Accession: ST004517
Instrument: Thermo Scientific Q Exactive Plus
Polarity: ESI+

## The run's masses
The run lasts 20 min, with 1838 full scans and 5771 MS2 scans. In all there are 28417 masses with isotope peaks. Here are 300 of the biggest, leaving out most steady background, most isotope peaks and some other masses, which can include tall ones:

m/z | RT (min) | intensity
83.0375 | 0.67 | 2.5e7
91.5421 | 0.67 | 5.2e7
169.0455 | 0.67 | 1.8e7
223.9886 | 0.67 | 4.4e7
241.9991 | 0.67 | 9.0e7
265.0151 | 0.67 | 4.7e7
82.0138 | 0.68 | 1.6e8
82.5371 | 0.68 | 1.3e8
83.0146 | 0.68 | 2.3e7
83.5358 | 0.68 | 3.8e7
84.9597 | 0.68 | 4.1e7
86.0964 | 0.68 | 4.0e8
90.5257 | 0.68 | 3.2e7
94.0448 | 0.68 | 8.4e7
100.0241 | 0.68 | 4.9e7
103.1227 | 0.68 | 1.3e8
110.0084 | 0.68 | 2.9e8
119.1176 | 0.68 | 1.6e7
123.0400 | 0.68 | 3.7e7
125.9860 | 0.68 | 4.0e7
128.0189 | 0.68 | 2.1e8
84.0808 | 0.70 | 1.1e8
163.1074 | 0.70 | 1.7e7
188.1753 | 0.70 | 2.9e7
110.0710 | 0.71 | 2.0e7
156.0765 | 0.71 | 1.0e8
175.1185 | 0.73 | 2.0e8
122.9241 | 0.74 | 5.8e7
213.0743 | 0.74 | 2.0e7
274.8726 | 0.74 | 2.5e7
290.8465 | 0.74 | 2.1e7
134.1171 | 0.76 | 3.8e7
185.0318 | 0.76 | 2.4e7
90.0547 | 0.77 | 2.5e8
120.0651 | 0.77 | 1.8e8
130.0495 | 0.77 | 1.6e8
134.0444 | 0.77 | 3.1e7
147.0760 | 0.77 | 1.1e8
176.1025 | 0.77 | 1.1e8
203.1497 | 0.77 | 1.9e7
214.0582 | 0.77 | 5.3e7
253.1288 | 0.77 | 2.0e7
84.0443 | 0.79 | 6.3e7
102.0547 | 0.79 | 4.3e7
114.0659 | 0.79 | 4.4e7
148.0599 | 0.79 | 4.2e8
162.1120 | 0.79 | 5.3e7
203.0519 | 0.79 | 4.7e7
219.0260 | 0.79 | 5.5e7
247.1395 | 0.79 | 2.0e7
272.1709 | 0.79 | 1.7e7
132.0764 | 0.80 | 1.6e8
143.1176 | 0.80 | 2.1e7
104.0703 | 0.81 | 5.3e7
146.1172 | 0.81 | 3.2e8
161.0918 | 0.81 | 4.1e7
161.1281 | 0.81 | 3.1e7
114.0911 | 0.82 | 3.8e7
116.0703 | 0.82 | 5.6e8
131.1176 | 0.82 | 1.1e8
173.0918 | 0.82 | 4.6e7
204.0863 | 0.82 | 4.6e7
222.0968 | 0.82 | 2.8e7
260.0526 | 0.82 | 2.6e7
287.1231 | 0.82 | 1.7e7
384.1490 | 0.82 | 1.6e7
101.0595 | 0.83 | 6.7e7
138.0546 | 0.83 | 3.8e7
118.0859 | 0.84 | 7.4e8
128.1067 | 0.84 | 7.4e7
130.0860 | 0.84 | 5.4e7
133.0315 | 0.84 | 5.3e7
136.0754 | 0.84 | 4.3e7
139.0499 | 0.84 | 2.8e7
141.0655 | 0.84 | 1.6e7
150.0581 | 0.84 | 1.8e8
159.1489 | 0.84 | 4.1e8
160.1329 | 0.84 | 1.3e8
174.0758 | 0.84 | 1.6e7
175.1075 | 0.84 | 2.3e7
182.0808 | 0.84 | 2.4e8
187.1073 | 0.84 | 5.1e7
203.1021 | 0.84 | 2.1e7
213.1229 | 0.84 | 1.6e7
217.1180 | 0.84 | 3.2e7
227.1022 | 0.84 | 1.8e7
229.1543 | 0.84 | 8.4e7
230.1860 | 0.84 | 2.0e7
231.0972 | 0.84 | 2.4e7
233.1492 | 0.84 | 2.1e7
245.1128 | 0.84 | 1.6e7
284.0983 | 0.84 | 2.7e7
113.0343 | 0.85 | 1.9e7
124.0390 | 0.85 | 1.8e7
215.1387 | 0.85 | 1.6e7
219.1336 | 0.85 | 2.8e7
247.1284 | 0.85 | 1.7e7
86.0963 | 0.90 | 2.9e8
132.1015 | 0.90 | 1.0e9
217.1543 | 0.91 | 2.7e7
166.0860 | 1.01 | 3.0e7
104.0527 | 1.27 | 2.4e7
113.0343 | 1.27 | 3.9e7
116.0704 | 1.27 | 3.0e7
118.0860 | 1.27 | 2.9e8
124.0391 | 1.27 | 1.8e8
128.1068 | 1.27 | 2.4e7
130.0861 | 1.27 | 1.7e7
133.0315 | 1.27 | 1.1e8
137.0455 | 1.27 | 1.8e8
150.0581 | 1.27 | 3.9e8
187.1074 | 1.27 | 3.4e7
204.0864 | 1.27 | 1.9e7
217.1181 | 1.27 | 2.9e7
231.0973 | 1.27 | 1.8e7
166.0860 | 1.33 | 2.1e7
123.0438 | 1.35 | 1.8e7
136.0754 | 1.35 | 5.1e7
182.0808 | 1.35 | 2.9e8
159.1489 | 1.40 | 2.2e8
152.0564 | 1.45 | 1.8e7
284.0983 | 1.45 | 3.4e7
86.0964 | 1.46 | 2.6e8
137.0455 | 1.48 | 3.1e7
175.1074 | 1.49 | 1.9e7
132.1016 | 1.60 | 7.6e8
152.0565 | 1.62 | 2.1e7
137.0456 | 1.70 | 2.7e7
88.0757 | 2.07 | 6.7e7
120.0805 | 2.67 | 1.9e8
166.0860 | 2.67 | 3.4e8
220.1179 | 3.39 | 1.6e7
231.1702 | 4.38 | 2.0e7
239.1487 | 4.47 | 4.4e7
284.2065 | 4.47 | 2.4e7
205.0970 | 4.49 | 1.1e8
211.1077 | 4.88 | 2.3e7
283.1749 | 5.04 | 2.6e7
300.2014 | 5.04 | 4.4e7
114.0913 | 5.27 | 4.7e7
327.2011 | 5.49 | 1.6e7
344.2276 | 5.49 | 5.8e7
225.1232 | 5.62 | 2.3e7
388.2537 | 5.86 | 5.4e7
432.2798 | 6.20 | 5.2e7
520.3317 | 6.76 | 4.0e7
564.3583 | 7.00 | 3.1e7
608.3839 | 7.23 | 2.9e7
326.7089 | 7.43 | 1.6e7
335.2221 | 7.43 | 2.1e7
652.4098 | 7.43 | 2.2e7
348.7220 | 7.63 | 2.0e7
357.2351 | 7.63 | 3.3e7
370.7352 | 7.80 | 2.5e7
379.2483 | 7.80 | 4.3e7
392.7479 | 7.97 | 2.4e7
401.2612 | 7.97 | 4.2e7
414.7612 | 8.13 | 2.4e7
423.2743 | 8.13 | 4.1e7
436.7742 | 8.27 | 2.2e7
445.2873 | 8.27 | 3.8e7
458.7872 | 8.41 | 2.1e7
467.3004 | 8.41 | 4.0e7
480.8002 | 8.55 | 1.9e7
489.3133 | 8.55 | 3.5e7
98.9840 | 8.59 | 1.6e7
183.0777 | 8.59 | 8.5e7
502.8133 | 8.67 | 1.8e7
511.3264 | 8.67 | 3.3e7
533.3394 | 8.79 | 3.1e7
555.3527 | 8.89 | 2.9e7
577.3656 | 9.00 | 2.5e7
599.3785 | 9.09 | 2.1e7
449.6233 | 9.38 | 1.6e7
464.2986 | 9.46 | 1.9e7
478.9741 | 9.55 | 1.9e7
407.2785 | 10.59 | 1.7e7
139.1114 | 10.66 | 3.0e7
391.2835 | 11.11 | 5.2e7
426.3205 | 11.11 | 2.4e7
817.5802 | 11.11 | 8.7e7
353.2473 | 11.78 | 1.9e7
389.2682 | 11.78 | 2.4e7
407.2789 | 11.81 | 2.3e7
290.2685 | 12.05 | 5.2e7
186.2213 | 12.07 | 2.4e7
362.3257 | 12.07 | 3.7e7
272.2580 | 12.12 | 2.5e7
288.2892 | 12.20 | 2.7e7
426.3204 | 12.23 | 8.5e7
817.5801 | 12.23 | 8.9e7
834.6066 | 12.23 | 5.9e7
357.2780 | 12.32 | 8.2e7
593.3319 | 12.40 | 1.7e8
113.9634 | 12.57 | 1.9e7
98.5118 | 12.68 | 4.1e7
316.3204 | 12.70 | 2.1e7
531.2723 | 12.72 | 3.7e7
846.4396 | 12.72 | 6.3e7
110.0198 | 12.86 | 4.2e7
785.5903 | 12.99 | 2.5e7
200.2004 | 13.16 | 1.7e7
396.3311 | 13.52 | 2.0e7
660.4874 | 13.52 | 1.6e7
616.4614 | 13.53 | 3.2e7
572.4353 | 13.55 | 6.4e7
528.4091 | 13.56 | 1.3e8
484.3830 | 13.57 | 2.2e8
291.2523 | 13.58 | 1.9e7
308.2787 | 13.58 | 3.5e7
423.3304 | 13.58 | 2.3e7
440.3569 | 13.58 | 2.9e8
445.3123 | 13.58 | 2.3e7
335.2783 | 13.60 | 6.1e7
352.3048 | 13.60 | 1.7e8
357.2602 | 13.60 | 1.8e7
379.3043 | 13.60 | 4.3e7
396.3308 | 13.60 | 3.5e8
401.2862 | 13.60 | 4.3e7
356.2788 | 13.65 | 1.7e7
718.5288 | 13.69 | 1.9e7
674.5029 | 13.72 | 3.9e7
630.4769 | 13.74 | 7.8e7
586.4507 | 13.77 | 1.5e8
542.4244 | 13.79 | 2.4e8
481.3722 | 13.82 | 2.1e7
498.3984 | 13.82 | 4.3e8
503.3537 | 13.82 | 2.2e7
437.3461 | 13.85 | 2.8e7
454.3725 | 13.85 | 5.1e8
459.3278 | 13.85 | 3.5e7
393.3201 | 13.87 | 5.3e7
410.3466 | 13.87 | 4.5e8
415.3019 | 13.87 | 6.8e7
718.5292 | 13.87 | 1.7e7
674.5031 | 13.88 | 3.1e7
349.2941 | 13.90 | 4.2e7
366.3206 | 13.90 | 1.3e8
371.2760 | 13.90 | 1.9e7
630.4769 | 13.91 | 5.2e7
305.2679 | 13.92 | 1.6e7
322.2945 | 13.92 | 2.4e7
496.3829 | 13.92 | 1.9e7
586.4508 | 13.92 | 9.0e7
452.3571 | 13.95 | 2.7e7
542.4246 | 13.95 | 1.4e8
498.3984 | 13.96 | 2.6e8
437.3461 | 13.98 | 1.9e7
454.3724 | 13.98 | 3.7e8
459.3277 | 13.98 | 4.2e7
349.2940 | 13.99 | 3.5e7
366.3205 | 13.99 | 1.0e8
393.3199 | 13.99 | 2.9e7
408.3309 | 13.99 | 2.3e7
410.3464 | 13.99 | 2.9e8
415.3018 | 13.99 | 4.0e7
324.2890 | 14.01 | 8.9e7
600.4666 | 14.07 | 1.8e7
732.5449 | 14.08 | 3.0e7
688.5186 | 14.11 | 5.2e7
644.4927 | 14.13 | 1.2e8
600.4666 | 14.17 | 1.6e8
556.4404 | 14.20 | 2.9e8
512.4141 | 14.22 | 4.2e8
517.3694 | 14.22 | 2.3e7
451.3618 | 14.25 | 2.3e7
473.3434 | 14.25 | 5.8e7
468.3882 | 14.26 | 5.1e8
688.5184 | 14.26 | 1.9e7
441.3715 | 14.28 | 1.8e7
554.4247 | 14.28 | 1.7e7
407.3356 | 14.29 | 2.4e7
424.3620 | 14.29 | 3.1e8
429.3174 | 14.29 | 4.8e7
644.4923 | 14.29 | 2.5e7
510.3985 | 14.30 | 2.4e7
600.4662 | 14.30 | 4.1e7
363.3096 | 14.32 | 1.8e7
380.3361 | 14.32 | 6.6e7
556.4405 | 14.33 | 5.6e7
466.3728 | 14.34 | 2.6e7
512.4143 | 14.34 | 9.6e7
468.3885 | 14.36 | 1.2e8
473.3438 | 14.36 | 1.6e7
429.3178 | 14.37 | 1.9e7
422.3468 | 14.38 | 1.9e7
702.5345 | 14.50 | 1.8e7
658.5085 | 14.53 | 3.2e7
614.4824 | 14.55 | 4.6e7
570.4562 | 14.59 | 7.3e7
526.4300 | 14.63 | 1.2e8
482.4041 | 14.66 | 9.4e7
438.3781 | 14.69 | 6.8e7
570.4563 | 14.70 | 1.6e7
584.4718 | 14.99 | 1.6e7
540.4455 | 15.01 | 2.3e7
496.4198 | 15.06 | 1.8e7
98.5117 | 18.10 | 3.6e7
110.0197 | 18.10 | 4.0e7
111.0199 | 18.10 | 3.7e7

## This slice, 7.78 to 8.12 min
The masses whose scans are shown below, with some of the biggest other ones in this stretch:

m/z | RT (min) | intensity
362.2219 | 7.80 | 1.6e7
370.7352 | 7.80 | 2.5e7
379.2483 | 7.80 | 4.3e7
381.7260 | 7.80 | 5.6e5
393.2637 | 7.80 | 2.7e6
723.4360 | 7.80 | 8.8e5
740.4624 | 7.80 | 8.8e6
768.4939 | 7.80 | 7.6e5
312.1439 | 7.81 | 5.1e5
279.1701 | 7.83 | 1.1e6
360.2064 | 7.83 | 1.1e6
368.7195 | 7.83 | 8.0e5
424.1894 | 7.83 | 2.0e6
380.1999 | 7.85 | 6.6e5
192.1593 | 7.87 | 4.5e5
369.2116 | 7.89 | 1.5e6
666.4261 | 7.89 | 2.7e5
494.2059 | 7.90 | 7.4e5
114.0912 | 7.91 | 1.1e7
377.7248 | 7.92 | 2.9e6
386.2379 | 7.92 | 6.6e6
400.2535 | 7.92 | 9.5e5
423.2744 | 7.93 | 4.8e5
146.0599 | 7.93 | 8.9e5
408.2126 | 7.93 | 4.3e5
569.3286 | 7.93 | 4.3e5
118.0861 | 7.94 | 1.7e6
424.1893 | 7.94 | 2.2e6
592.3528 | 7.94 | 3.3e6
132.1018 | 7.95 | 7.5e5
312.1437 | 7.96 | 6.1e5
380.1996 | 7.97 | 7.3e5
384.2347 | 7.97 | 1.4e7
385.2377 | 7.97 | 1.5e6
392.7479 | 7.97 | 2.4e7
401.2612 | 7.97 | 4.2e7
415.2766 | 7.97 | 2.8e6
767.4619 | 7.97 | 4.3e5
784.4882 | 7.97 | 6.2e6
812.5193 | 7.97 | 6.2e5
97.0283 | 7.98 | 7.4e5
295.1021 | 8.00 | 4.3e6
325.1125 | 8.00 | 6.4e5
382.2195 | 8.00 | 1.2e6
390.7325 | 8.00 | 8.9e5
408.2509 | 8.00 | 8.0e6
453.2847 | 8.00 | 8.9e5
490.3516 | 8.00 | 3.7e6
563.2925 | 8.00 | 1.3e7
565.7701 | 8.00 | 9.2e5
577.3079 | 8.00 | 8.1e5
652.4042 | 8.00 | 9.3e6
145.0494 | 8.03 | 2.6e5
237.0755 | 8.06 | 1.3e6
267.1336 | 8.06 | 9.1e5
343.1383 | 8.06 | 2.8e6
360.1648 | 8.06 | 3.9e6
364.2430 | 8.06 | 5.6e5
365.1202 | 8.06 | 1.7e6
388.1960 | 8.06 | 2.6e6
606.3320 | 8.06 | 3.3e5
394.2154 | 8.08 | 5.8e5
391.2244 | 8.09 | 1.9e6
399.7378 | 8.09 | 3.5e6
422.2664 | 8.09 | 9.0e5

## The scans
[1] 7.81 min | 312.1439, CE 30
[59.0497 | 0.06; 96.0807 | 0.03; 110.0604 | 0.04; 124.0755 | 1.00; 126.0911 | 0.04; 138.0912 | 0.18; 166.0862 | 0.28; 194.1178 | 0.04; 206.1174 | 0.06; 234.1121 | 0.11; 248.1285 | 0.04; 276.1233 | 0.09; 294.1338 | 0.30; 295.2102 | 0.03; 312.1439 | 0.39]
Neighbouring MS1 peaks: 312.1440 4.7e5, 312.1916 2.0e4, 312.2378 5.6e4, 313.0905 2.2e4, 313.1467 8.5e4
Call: Composition C15H22NO6+; not identified further. Estimated probability 0.99.
Peak assignments: 59.0497 = C3H7O+; 124.0755 = C7H10NO+; 126.0911 = C7H12NO+; 138.0912 = C8H12NO+; 166.0862 = C9H12NO2+; 206.1174 = C12H16NO2+; 234.1121 = C13H16NO3+; 248.1285 = C14H18NO3+; 276.1233 = C15H18NO4+; 294.1338 = C15H20NO5+; 312.1439 = C15H22NO6+ (precursor)

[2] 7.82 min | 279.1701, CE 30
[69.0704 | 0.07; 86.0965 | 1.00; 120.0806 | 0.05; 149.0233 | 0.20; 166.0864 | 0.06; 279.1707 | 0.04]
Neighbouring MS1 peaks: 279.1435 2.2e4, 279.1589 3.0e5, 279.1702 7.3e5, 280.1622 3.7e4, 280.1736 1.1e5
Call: Ion C15H23N2O3+, likely [M+H]+ of C15H22N2O3; structure open. Estimated probability 1.00. Class: Carboxylic acids and derivatives.
Peak assignments: 69.0704 = C5H9+; 86.0965 = C5H12N+; 120.0806 = C8H10N+; 149.0233 = C8H5O3+; 166.0864 = C9H12NO2+; 279.1707 = C15H23N2O3+ (precursor)
Possible structures for C15H22N2O3 [M+H]+ (probability): H-Ile-Phe, CCC(C)C(N)C(=O)NC(Cc1ccccc1)C(=O)O 0.17; H-Leu-Phe-OH, CC(C)CC(N)C(=O)NC(Cc1ccccc1)C(=O)O 0.06; something else 0.77

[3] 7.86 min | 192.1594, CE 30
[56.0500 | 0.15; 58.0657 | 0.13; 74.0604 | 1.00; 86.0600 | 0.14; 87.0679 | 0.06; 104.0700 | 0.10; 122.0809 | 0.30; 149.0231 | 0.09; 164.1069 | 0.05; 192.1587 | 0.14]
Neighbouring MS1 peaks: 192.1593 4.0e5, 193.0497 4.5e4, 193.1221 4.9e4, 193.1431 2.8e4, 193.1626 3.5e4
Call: Best ion formula, uncertain: C9H22NO3+. Estimated probability 0.83.
Peak assignments: 56.0500 = C3H6N+; 58.0657 = C3H8N+; 74.0604 = C3H8NO+; 86.0600 = C4H8NO+; 104.0700 = C4H10NO2+; 122.0809 = C4H12NO3+; 192.1587 = C9H22NO3+ (precursor)

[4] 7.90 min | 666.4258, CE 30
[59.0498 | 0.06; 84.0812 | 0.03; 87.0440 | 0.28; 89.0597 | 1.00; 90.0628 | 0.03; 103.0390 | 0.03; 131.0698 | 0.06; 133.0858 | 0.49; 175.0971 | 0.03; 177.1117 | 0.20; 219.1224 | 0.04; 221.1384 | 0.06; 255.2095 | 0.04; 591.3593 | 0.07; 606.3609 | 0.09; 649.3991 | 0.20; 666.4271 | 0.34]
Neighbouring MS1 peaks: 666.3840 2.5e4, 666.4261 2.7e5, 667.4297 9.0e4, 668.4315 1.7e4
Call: Ion C29H64NO15+, likely [M+NH4]+ of C29H60O15; structure open. Estimated probability 0.80.
Peak assignments: 59.0498 = C3H7O+; 87.0440 = C4H7O2+; 89.0597 = C4H9O2+; 131.0698 = C6H11O3+; 133.0858 = C6H13O3+; 177.1117 = C8H17O4+; 221.1384 = C10H21O5+; 255.2095 = C19H27+; 591.3593 = C26H55O14+; 649.3991 = C29H61O15+; 666.4271 = C29H64NO15+ (precursor)
Possible structures for C29H60O15 [M+NH4]+ (probability): COCCOCCOCCOCCOCCOCCOCCOCCOCCOCCOCCOCCOCCOCCO 0.16; OCCOCCOCCOCCOCCOCCOCCCOCCOCCOCCOCCOCCOCCOCCO (in silico) 0.06; something else 0.78

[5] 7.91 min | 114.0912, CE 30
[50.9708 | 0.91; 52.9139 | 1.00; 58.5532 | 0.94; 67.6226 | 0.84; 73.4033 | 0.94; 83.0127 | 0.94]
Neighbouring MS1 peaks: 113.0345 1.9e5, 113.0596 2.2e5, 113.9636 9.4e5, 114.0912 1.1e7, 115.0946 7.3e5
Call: Composition C6H12NO+; not identified further. Much of the strong signal is not assigned to this ion.

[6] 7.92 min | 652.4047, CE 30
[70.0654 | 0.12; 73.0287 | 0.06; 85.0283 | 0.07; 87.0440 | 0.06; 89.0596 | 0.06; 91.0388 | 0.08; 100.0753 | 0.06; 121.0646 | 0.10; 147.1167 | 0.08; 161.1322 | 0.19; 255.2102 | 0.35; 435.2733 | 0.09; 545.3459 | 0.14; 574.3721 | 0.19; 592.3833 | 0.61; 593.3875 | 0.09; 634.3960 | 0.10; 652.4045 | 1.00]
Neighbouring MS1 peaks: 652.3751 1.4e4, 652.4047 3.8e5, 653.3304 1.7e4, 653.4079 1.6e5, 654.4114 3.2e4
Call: Ion C35H58NO10+, likely [M+H]+ of C35H57NO10; structure open. Estimated probability 0.89.
Peak assignments: 70.0654 = C4H8N+; 73.0287 = C3H5O2+; 85.0283 = C4H5O2+; 87.0440 = C4H7O2+; 91.0388 = C3H7O3+; 100.0753 = C5H10NO+; 121.0646 = C8H9O+; 147.1167 = C11H15+; 161.1322 = C12H17+; 255.2102 = C19H27+; 435.2733 = C25H39O6+; 545.3459 = C32H49O7+; 574.3721 = C33H52NO7+; 592.3833 = C33H54NO8+; 634.3960 = C35H56NO9+; 652.4045 = C35H58NO10+ (precursor)
Possible structures for C35H57NO10 [M+H]+ (probability): CC(=O)OC1CC(CO)CNC12OC1CC3C4CCC5CC(OC6OC(CO)C(O)C(O)C6O)CCC5(C)C4CCC3(C)C1C2C (in silico) 0.11; something else 0.89

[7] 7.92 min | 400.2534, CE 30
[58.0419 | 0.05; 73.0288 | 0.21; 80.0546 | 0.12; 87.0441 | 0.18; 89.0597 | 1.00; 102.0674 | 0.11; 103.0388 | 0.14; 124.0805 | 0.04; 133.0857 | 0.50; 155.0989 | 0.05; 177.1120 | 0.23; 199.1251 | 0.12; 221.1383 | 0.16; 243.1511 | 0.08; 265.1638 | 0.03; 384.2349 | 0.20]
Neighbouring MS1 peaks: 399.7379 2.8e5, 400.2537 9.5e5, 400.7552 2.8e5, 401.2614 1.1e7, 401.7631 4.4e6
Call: Best ion formula, uncertain: C17H38NO9+. The call may need more than this one scan. Estimated probability 0.77.
Peak assignments: 73.0288 = C3H5O2+; 87.0441 = C4H7O2+; 89.0597 = C4H9O2+; 103.0388 = C4H7O3+; 133.0857 = C6H13O3+; 177.1120 = C8H17O4+; 221.1383 = C10H21O5+
Possible structures (probability): COCCOCCOCCOCCOCCOCCOCCC(=O)OC as [M+NH4]+ 0.13; CCOCCOCCOCCOCCOCCOCCOCC(=O)OC as [M+NH4]+ 0.04; COCCOCCOCCOCCOCCOCCOCCOCCON as [M+H]+ 0.04; something else 0.79

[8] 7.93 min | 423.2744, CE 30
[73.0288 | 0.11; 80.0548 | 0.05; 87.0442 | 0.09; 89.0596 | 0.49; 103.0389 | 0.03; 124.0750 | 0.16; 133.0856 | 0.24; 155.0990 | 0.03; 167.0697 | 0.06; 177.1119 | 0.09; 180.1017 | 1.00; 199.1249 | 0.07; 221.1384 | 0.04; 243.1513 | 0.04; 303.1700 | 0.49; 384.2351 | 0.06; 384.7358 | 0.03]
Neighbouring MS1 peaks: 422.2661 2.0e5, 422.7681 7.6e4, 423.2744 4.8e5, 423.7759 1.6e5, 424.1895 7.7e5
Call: Fragments with one fitting formula: 133.0856 C6H13O3+, 89.0596 C4H9O2+, 87.0442 C4H7O2+, 73.0288 C3H5O2+. Often a marker: 133.0856 (polyethylene glycol unit), 89.0596 (polyethylene glycol unit); isomers are possible. No formula scored well. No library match.

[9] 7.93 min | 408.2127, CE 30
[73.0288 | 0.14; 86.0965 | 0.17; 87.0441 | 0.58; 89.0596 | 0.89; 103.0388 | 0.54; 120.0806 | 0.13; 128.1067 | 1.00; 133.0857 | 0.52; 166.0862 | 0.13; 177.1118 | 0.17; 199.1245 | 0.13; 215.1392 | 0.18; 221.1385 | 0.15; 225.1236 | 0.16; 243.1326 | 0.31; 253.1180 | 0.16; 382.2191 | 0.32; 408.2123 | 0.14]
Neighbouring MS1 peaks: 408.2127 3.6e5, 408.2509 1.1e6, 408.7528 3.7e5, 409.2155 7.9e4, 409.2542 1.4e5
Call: Best ion formula, uncertain: C20H30N3O6+. The call may need more than this one scan. Estimated probability 0.54. The spectrum may be mixed.
Peak assignments: 73.0288 = C3H5O2+; 86.0965 = C5H12N+; 87.0441 = C4H7O2+; 89.0596 = C4H9O2+; 103.0388 = C4H7O3+; 120.0806 = C8H10N+; 128.1067 = C7H14NO+; 133.0857 = C6H13O3+; 166.0862 = C9H12NO2+; 177.1118 = C8H17O4+; 215.1392 = C10H19N2O3+; 221.1385 = C10H21O5+; 225.1236 = C11H17N2O3+; 243.1326 = C11H19N2O4+; 253.1180 = C12H17N2O4+; 408.2123 = C20H30N3O6+ (precursor)
Possible structures for C20H29N3O6 [M+H]+ (probability): CC(C)CC(NC(=O)CCC(N)C(=O)O)C(=O)NC(Cc1ccccc1)C(=O)O (in silico) 0.09; CCC(C)C(NC(=O)CCC(N)C(=O)O)C(=O)NC(Cc1ccccc1)C(=O)O 0.06; something else 0.85

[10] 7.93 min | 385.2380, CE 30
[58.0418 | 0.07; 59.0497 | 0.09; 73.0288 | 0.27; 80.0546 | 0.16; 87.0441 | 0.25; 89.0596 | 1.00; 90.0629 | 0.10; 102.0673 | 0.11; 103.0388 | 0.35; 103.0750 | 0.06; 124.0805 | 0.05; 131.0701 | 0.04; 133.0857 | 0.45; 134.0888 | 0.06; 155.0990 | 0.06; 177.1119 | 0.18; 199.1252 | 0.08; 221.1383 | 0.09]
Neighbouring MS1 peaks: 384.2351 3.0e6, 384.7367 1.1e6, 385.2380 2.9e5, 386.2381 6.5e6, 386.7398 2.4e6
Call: Fragments with one fitting formula: 133.0857 C6H13O3+, 103.0750 C5H11O2+, 103.0388 C4H7O3+, 89.0596 C4H9O2+, 87.0441 C4H7O2+, 73.0288 C3H5O2+, 59.0497 C3H7O+. Often a marker: 133.0857 (polyethylene glycol unit), 89.0596 (polyethylene glycol unit); isomers are possible. No formula scored well. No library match. The spectrum may be mixed.

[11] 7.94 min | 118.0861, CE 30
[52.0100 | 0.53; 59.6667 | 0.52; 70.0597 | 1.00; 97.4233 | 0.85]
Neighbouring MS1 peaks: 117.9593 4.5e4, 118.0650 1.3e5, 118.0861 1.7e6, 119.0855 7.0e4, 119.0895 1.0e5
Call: Best ion formula, uncertain: C5H12NO2+. A better scan would help confirm this. Much of the strong signal is not assigned to this ion.

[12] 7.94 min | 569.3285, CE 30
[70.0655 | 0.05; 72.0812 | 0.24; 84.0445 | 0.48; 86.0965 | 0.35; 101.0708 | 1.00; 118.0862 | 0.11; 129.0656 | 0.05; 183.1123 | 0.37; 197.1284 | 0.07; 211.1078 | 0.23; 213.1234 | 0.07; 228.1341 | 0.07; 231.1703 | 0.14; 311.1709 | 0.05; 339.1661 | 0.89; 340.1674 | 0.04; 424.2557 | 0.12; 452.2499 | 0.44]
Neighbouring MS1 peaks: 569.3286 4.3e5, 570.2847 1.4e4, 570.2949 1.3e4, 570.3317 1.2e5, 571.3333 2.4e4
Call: Ion C26H45N6O8+, likely [M+H]+ of C26H44N6O8; structure open. Estimated probability 0.94.
Peak assignments: 70.0655 = C4H8N+; 72.0812 = C4H10N+; 84.0445 = C4H6NO+; 86.0965 = C5H12N+; 101.0708 = C4H9N2O+; 118.0862 = C5H12NO2+; 129.0656 = C5H9N2O2+; 183.1123 = C9H15N2O2+; 197.1284 = C10H17N2O2+; 211.1078 = C10H15N2O3+; 213.1234 = C10H17N2O3+; 228.1341 = C10H18N3O3+; 231.1703 = C11H23N2O3+; 339.1661 = C15H23N4O5+; 424.2557 = C20H34N5O5+; 452.2499 = C21H34N5O6+
Possible structures for C26H44N6O8 [M+H]+ (probability): CCC(C)C(NC(=O)C(CCC(N)=O)NC(=O)C(NC(=O)C1CCC(=O)N1)C(C)C)C(=O)NC(C(=O)O)C(C)C (in silico) 0.06; CC(C)CC(NC(=O)C(CCC(N)=O)NC(=O)C(NC(=O)C1CCC(=O)N1)C(C)C)C(=O)NC(C(=O)O)C(C)C (in silico) 0.05; something else 0.89

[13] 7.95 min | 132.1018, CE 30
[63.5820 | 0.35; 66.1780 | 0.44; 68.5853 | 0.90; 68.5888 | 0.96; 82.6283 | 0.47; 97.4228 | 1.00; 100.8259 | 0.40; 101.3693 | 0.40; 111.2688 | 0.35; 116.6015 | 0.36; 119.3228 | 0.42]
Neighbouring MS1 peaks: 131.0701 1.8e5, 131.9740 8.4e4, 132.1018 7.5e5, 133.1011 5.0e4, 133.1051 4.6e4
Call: Composition C6H14NO2+; not identified further. A better scan would help confirm this. Much of the strong signal is not assigned to this ion.

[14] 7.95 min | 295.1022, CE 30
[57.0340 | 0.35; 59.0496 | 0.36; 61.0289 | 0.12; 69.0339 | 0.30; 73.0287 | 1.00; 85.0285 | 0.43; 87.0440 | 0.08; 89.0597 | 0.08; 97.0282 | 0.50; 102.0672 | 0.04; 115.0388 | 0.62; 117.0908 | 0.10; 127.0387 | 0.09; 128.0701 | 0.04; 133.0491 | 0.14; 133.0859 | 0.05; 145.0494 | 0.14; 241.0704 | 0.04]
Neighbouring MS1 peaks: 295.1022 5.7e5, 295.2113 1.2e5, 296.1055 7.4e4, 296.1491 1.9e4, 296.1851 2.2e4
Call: Composition C11H19O9+; not identified further. Estimated probability 1.00.
Peak assignments: 57.0340 = C3H5O+; 59.0496 = C3H7O+; 61.0289 = C2H5O2+; 69.0339 = C4H5O+; 73.0287 = C3H5O2+; 85.0285 = C4H5O2+; 87.0440 = C4H7O2+; 89.0597 = C4H9O2+; 97.0282 = C5H5O2+; 115.0388 = C5H7O3+; 117.0908 = C6H13O2+; 127.0387 = C6H7O3+; 133.0491 = C5H9O4+; 133.0859 = C6H13O3+; 145.0494 = C6H9O4+; 241.0704 = C11H13O6+

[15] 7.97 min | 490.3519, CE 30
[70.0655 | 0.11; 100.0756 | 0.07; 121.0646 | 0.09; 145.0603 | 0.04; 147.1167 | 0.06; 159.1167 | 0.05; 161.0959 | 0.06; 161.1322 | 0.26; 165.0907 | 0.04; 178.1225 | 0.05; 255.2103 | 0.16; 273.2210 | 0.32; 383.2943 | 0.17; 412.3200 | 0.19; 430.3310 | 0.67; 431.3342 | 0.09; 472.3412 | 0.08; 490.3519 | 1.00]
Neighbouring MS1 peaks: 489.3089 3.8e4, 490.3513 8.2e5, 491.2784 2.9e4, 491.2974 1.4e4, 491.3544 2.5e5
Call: Composition C29H48NO5+; not identified further. Estimated probability 1.00. Class: Steroids and steroid derivatives.
Peak assignments: 70.0655 = C4H8N+; 100.0756 = C5H10NO+; 121.0646 = C8H9O+; 147.1167 = C11H15+; 159.1167 = C12H15+; 161.0959 = C11H13O+; 161.1322 = C12H17+; 165.0907 = C10H13O2+; 178.1225 = C11H16NO+; 255.2103 = C19H27+; 273.2210 = C19H29O+; 383.2943 = C26H39O2+; 412.3200 = C27H42NO2+; 430.3310 = C27H44NO3+; 472.3412 = C29H46NO4+; 490.3519 = C29H48NO5+ (precursor)

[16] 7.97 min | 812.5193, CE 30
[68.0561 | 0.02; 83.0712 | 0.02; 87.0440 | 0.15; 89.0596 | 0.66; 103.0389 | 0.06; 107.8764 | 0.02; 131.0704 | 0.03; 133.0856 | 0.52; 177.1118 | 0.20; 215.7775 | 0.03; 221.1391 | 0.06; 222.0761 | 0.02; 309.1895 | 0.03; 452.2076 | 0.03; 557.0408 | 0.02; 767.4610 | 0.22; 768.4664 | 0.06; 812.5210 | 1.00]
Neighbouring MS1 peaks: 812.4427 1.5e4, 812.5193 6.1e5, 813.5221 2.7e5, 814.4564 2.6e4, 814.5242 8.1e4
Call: Ion C36H78NO18+, likely [M+NH4]+ of C36H74O18; structure open. A better scan would help confirm this. Estimated probability 0.85.
Peak assignments: 87.0440 = C4H7O2+; 89.0596 = C4H9O2+; 103.0389 = C4H7O3+; 131.0704 = C6H11O3+; 133.0856 = C6H13O3+; 177.1118 = C8H17O4+; 221.1391 = C10H21O5+; 309.1895 = C14H29O7+; 767.4610 = C34H71O18+; 812.5210 = C36H78NO18+ (precursor)
Possible structures for C36H74O18 [M+NH4]+ (probability): CCC(COCCOCCOCCOCCOCCO)(COCCOCCOCCOCCOCCO)COCCOCCOCCOCCOCCO 0.29; CCC(COCCOCCOCCOCCO)(COCCOCCOCCOCCO)COCCOCCOCCOCCOCCOCCOCCO (in silico) 0.04; CCC(CO)(COCCOCCOCCOCCOCCOCCOCCO)COCCOCCOCCOCCOCCOCCOCCOCCO (in silico) 0.03; something else 0.64

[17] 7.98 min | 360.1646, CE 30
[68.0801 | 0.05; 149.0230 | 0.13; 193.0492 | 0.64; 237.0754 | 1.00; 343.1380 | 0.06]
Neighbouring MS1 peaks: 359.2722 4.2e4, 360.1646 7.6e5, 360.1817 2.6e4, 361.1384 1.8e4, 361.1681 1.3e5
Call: Ion C16H26NO8+, likely [M+NH4]+ of C16H22O8; structure open. Much of the strong signal is not assigned to this ion.

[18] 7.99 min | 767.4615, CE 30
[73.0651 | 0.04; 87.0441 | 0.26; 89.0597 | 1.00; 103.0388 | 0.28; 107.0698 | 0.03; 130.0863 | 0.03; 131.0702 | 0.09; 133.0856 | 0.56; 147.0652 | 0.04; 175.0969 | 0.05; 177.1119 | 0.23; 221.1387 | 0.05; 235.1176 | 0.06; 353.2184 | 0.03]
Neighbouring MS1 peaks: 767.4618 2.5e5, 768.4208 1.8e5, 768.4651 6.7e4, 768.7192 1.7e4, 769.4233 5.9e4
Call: Appears at about the same time as scan 16, which has this ion among its fragments, so it may be a piece formed before the scan. Going by this scan only: [M+H]+ of C34H70O18, probably HO-PEG17-OH, OCCOCCOCCOCCOCCOCCOCCOCCOCCOCCOCCOCCOCCOCCOCCOCCOCCO. Estimated probability 0.79. Class: Organooxygen compounds.
Peak assignments: 87.0441 = C4H7O2+; 89.0597 = C4H9O2+ from *CCOCCO; 103.0388 = C4H7O3+; 131.0702 = C6H11O3+; 133.0856 = C6H13O3+ from *CCOCCOCCO; 147.0652 = C6H11O4+; 175.0969 = C8H15O4+; 177.1119 = C8H17O4+ from *CCOCCOCCOCCO; 221.1387 = C10H21O5+ from *CCOCCOCCOCCOCCO; 235.1176 = C10H19O6+
Possible structures for C34H70O18 [M+H]+ (probability): HO-PEG17-OH, OCCOCCOCCOCCOCCOCCOCCOCCOCCOCCOCCOCCOCCOCCOCCOCCOCCO 0.79; something else 0.21

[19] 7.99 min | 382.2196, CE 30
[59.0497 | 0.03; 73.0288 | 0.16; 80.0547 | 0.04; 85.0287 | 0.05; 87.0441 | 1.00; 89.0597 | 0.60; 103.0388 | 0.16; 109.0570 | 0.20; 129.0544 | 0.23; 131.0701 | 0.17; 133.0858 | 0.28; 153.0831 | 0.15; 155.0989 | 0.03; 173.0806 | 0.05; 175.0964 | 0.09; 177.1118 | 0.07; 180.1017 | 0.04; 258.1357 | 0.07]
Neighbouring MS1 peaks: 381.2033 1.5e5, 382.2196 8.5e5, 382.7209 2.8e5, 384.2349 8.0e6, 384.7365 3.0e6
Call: Fragments with one fitting formula: 133.0858 C6H13O3+, 131.0701 C6H11O3+, 129.0544 C6H9O3+, 103.0388 C4H7O3+, 89.0597 C4H9O2+, 87.0441 C4H7O2+, 73.0288 C3H5O2+. Often a marker: 133.0858 (polyethylene glycol unit), 89.0597 (polyethylene glycol unit); isomers are possible. No formula scored well. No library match.

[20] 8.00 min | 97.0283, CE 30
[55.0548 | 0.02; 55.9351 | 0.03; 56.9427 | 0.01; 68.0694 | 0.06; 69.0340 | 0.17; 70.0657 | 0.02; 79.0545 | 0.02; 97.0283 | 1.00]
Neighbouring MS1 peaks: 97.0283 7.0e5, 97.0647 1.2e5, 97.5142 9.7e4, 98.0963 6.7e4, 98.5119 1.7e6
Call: Comes out with scan 14, which has this ion among its fragments, so it may be a piece broken off in the ion source. Without that clue: Mass differences fit CO to 69.0340. Fragments with one fitting formula: 69.0340 C4H5O+. No formula scored well. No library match.

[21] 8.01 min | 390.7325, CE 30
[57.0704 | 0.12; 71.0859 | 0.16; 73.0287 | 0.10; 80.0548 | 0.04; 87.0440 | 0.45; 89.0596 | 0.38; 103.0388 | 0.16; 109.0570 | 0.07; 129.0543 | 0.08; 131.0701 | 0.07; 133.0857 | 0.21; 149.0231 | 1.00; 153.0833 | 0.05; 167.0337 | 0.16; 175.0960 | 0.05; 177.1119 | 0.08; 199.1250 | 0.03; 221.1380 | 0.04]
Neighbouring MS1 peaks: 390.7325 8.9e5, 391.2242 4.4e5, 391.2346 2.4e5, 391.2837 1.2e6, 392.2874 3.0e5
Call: Fragments with one fitting formula: 133.0857 C6H13O3+, 131.0701 C6H11O3+, 129.0543 C6H9O3+, 103.0388 C4H7O3+, 89.0596 C4H9O2+, 87.0440 C4H7O2+, 73.0287 C3H5O2+, 71.0859 C5H11+, 57.0704 C4H9+. Often a marker: 133.0857 (polyethylene glycol unit), 89.0596 (polyethylene glycol unit); isomers are possible. No formula scored well. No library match. The spectrum may be mixed.

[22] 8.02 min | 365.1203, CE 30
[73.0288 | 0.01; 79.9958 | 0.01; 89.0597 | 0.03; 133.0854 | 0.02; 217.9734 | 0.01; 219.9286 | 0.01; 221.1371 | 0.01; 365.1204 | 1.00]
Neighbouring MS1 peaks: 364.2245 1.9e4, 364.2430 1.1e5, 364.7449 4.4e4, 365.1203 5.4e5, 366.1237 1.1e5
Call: Elutes with scan 17, and together they fit one molecule, C16H22O8, as [M+NH4]+ there and [M+Na]+ here. The ion is then C16H22NaO8+.
Peak assignments: 73.0288 = C3H5O2+; 89.0597 = C4H9O2+; 133.0854 = C6H13O3+; 365.1204 = C16H22NaO8+ (precursor)

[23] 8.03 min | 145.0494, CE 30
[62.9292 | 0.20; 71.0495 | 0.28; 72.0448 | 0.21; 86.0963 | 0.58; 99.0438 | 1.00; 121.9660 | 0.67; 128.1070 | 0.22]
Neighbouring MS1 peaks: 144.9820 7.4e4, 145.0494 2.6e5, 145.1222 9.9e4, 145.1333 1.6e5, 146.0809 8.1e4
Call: Mass differences fit CH2O2 to 99.0438. Fragments with one fitting formula: 99.0438 C5H7O2+, 72.0448 C3H6NO+, 71.0495 C4H7O+. No formula scored well. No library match. The spectrum may be mixed.

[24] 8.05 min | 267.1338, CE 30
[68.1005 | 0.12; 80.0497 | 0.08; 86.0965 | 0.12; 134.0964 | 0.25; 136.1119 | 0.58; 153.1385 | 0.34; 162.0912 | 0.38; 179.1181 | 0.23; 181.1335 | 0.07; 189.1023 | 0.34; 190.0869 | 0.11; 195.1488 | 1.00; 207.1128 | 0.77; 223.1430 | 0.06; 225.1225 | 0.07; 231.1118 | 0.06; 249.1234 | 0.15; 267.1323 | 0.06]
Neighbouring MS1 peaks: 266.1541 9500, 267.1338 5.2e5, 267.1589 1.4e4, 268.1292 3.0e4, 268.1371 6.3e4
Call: Ion C13H19N2O4+, likely [M+H]+ of C13H18N2O4; structure open. Estimated probability 0.96.
Peak assignments: 80.0497 = C5H6N+; 86.0965 = C5H12N+; 134.0964 = C9H12N+; 136.1119 = C9H14N+; 153.1385 = C9H17N2+; 162.0912 = C10H12NO+; 179.1181 = C10H15N2O+; 181.1335 = C10H17N2O+; 189.1023 = C11H13N2O+; 190.0869 = C11H12NO2+; 195.1488 = C11H19N2O+; 207.1128 = C11H15N2O2+; 223.1430 = C12H19N2O2+; 225.1225 = C11H17N2O3+; 231.1118 = C13H15N2O2+; 249.1234 = C13H17N2O3+; 267.1323 = C13H19N2O4+ (precursor)
Possible structures for C13H18N2O4 [M+H]+ (probability): CC(=O)NCCCCCn1c(C=O)ccc1C(=O)O (in silico) 0.13; CC(=O)NCCCCC1=C(C(=O)O)N2C(=O)CC2C1 0.04; CC(=O)NCCCCCn1cccc1C(=O)C(=O)O (in silico) 0.03; something else 0.80

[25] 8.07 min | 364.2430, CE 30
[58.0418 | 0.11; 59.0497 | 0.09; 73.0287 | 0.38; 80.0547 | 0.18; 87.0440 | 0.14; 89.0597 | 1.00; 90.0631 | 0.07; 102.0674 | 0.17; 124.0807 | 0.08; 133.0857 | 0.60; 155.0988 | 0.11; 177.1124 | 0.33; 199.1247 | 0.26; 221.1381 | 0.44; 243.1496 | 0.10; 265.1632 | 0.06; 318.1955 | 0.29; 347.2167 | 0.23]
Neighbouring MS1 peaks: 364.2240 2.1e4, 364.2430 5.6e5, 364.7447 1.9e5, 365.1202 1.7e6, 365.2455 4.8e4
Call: Mass differences fit NH3 to 347.2167. Tentative formulas, best first: C16H34N3O6+, score 0.74. If C16H34N3O6+: fragments: 347.2167 C16H31N2O6+, 221.1381 C10H21O5+, 177.1124 C8H17O4+, 133.0857 C6H13O3+, 89.0597 C4H9O2+, 87.0440 C4H7O2+, 73.0287 C3H5O2+, 59.0497 C3H7O+. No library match.

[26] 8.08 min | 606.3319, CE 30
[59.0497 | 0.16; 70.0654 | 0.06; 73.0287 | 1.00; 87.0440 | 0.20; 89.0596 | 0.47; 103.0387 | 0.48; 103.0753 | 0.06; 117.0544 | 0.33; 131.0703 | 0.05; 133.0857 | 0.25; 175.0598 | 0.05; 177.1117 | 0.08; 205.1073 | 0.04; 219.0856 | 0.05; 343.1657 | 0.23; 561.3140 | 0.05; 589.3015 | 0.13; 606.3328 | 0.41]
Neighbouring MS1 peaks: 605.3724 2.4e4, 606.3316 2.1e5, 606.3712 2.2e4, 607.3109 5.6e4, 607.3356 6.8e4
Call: Ion C25H52NO15+, likely [M+NH4]+ of C25H48O15; structure open. Estimated probability 0.80.
Peak assignments: 59.0497 = C3H7O+; 73.0287 = C3H5O2+; 87.0440 = C4H7O2+; 89.0596 = C4H9O2+; 103.0387 = C4H7O3+; 103.0753 = C5H11O2+; 117.0544 = C5H9O3+; 131.0703 = C6H11O3+; 133.0857 = C6H13O3+; 175.0598 = C7H11O5+; 177.1117 = C8H17O4+; 205.1073 = C9H17O5+; 219.0856 = C9H15O6+; 606.3328 = C25H52NO15+ (precursor)
Possible structures for C25H48O15 [M+NH4]+ (probability): O=COCCOCCOCCOCCOCCOCCOCCOCCOCCOCCOCCOCC(=O)O (in silico) 0.15; COC(=O)COCCOCCOCCOCCOCCOCCOCCOCCOCCOCCOCC(=O)O 0.07; something else 0.78

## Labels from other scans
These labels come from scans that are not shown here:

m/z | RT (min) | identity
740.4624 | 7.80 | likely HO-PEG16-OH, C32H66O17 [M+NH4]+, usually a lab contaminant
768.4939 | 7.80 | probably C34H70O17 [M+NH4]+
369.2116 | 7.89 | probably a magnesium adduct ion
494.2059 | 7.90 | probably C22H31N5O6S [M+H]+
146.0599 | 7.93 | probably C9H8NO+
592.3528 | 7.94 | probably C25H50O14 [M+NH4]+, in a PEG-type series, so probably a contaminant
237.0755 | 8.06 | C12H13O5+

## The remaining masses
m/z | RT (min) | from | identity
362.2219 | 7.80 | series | likely an ethoxylated polymer, one of a series 44.026 Da apart in neutral mass
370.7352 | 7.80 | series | likely an ethoxylated polymer, one of a series 44.026 Da apart in neutral mass
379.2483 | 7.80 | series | likely an ethoxylated polymer, one of a series 44.026 Da apart in neutral mass
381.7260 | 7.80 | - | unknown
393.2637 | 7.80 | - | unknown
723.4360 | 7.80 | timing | probably [M+H]+ of the molecule that gives 740.4624 (likely HO-PEG16-OH), usually a lab contaminant
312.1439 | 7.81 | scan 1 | C15H22NO6+
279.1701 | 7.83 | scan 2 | probably C15H22N2O3 [M+H]+
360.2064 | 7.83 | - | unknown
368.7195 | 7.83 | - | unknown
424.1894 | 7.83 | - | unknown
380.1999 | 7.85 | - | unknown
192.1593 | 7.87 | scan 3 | tentatively C9H22NO3+
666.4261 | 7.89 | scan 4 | probably C29H60O15 [M+NH4]+
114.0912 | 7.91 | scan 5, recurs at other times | probably C6H12NO+ (the spectrum may be mixed) (perhaps background, or a peak's tail)
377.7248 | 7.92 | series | likely an ethoxylated polymer, one of a series 44.026 Da apart in neutral mass
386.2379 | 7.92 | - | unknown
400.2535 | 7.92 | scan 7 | tentatively C17H38NO9+
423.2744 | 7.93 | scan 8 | unknown
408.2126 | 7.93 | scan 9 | tentatively C20H30N3O6+ (the spectrum may be mixed)
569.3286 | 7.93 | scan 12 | probably C26H44N6O8 [M+H]+
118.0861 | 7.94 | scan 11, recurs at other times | tentatively C5H12NO2+ (the spectrum may be mixed) (perhaps background, or a peak's tail)
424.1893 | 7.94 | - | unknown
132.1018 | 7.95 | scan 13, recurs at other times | probably C6H14NO2+ (the spectrum may be mixed) (perhaps background, or a peak's tail)
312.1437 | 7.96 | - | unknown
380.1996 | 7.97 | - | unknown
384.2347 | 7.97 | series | likely an ethoxylated polymer, one of a series 44.026 Da apart in neutral mass
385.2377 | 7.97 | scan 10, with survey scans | probably an isotope peak of 384.2347
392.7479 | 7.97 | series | likely an ethoxylated polymer, one of a series 44.026 Da apart in neutral mass
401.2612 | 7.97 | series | likely an ethoxylated polymer, one of a series 44.026 Da apart in neutral mass
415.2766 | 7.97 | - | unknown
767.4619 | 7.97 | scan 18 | likely HO-PEG17-OH, C34H70O18 [M+H]+, usually a lab contaminant
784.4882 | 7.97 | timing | probably [M+NH4]+ of the molecule that gives 767.4619 (likely HO-PEG17-OH), usually a lab contaminant
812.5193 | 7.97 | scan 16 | probably C36H74O18 [M+NH4]+
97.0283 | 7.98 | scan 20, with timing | probably an in-source fragment of the molecule that gives 295.1021 (C11H19O9+)
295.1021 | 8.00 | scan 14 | C11H19O9+
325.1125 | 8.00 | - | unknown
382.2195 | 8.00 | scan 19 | unknown
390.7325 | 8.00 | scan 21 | unknown
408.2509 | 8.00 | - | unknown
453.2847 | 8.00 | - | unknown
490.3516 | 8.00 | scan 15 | C29H48NO5+
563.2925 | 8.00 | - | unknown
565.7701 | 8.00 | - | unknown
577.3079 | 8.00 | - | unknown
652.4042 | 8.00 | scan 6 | probably C35H57NO10 [M+H]+
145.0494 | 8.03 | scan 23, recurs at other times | unknown (perhaps background, or a peak's tail)
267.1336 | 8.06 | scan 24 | probably C13H18N2O4 [M+H]+
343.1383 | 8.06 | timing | probably [M+H]+ of the molecule that gives 360.1648 (C16H22O8), in a PEG-type series, so probably a contaminant
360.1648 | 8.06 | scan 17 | probably C16H22O8 [M+NH4]+ (the spectrum may be mixed), in a PEG-type series, so probably a contaminant
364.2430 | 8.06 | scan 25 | unknown
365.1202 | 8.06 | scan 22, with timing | probably [M+Na]+ of the molecule that gives 360.1648 (C16H22O8), in a PEG-type series, so probably a contaminant
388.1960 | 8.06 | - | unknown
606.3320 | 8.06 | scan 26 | probably C25H48O15 [M+NH4]+
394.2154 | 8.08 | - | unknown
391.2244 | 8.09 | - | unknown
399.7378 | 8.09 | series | likely an ethoxylated polymer, one of a series 44.026 Da apart in neutral mass
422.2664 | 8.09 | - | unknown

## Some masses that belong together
- At 7.80 min, 2 masses probably come from one molecule, likely HO-PEG16-OH (C32H66O17), usually a lab contaminant: 740.4624 [M+NH4]+ and 723.4360 [M+H]+.
- At 7.97 min, 2 masses probably come from one molecule, likely HO-PEG17-OH (C34H70O18), usually a lab contaminant: 767.4619 [M+H]+ and 784.4882 [M+NH4]+.
- At 8.06 min, 3 masses probably come from one molecule, C16H22O8, in a PEG-type series, so probably a contaminant: 360.1648 [M+NH4]+, 343.1383 [M+H]+ and 365.1202 [M+Na]+.